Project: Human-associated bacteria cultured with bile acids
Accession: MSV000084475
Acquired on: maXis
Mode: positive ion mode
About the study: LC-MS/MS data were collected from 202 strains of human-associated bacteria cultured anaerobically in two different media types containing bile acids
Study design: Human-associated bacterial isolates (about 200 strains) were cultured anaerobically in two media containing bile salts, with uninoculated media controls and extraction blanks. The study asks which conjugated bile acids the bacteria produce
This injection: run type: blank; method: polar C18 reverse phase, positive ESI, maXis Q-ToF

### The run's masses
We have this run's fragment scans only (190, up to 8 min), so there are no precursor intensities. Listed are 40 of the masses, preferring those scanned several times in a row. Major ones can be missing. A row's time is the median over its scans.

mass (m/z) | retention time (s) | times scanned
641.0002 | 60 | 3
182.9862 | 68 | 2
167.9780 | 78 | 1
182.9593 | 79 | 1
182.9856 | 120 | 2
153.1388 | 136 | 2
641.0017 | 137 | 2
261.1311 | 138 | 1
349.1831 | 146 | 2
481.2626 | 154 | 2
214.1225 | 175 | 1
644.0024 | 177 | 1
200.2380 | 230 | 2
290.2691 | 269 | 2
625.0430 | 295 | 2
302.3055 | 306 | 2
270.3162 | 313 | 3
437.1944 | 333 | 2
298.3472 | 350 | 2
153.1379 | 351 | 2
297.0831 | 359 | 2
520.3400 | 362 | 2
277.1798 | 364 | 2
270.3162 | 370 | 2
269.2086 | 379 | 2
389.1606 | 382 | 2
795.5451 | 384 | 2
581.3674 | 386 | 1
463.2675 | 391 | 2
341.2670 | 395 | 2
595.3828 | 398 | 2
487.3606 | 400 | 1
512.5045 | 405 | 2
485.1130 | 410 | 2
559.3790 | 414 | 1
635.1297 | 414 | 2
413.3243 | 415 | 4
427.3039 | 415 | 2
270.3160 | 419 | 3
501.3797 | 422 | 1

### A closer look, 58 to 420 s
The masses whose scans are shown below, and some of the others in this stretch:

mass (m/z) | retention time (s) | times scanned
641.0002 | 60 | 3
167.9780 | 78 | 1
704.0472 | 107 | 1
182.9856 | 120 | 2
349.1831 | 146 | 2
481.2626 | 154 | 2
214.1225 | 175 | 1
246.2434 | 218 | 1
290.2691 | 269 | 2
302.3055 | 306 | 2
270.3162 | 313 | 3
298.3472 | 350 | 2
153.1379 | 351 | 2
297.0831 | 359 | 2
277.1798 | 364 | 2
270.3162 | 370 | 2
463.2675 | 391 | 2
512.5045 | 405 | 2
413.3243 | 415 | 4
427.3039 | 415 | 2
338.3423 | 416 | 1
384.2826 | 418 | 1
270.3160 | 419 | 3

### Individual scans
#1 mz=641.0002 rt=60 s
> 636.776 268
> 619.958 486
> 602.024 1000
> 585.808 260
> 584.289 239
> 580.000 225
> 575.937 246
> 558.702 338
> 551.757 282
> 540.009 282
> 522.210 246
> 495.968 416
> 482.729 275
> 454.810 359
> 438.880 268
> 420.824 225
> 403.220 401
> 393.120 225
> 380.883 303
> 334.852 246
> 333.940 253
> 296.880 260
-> Reads as inorganic or metal-containing ion. Confidence 0.65.

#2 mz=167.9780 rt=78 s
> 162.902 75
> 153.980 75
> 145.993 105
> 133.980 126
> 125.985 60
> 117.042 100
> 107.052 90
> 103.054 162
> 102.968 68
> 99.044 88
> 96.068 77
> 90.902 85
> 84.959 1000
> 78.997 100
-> Reads as inorganic or metal-containing ion. A better scan would help confirm this. Confidence 0.77.

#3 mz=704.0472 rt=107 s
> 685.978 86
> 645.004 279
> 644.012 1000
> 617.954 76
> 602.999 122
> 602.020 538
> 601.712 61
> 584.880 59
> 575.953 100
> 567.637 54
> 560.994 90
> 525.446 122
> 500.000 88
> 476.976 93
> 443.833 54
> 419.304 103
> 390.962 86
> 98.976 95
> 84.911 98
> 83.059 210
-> Formula candidates: C18H21F3N3O23+ 1.00. Top candidate: [M+H]+ of C18H20F3N3O23. If C18H21F3N3O23+: peaks explained: 645.004 C17H16F3O23+, 644.012 C15H16F2N3O23+.

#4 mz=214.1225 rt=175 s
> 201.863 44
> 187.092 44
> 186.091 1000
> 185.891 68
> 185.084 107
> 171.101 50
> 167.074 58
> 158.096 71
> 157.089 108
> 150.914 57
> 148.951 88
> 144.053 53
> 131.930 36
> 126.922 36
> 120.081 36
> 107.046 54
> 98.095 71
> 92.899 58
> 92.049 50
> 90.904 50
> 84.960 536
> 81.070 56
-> Ion C14H16NO+, likely [M+H]+ of C14H15NO; structure open. Confidence 0.95.
Annotated peaks: m/z 186.091 C12H12NO+ loss of C2H4; m/z 185.084 C12H11NO+•; m/z 158.096 C11H12N+ loss of C3H4O; m/z 157.089 C11H11N+•; m/z 92.049 C6H6N+ loss of C8H10O; m/z 81.070 C6H9+ loss of C8H7NO

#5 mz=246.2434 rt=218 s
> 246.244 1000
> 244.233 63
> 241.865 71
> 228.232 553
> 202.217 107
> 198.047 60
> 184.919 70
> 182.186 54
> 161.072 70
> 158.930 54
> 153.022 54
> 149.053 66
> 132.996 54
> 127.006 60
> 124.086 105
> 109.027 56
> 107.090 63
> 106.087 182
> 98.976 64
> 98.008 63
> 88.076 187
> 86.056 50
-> Composition C14H32NO2+; not identified further. Confidence 0.98.
Annotated peaks: m/z 246.244 precursor; m/z 228.232 C14H30NO+ loss of H2O; m/z 202.217 C12H28NO+ loss of C2H4O; m/z 106.087 C4H12NO2+ loss of C10H20; m/z 88.076 C4H10NO+ loss of C10H22O

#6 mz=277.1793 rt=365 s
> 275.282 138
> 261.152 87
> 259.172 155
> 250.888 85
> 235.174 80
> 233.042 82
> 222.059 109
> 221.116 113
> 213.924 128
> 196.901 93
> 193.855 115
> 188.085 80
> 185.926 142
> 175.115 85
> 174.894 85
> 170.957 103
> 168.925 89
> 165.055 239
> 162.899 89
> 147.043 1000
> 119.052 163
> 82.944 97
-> Composition C17H25O3+; not identified further. Confidence 0.98.
Annotated peaks: m/z 221.116 C13H17O3+ loss of C4H8; m/z 165.055 C9H9O3+ loss of C8H16; m/z 147.043 C9H7O2+ loss of C8H18O

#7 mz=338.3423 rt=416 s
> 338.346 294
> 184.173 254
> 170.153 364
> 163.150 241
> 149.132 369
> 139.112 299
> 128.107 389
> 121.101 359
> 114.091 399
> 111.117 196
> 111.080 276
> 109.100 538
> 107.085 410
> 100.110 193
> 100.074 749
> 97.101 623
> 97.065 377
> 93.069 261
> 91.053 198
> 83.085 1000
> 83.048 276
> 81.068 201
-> Composition C22H44NO+; not identified further. Confidence 0.98.
Annotated peaks: m/z 170.153 C10H20NO+ loss of C12H24; m/z 149.132 C11H17+; m/z 139.112 C9H15O+ loss of C13H29N; m/z 128.107 C7H14NO+; m/z 121.101 C9H13+; m/z 114.091 C6H12NO+; m/z 111.117 C8H15+; m/z 111.080 C7H11O+; m/z 109.100 C8H13+; m/z 107.085 C8H11+; m/z 97.101 C7H13+; m/z 97.065 C6H9O+; m/z 93.069 C7H9+; m/z 83.085 C6H11+; m/z 83.048 C5H7O+

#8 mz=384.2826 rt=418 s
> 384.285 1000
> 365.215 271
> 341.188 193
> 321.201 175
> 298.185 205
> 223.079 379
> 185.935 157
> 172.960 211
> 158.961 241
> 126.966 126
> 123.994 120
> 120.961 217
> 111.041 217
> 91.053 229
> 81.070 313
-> Tentative composition C22H39O5+. The selected precursor is its M+1 isotope peak.

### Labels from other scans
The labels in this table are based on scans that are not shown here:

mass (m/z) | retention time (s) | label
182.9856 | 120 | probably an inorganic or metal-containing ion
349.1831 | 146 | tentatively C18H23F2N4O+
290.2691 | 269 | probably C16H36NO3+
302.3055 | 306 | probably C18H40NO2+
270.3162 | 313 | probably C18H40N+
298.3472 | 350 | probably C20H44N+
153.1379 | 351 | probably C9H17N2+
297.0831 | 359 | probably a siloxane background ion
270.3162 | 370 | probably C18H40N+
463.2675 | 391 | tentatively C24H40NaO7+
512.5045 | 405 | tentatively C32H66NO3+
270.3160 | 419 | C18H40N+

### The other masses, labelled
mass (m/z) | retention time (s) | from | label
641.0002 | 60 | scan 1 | probably an inorganic or metal-containing ion
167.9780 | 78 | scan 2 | probably an inorganic or metal-containing ion
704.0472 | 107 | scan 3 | unknown
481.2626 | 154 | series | probably an ethoxylated polymer, in a series with steps of C2H4O
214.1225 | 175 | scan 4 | probably C14H15NO [M+H]+
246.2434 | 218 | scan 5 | C14H32NO2+
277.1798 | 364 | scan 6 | C17H25O3+
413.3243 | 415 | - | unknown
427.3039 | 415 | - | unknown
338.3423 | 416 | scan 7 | C22H44NO+
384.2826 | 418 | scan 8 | perhaps an isotope peak of C22H39O5+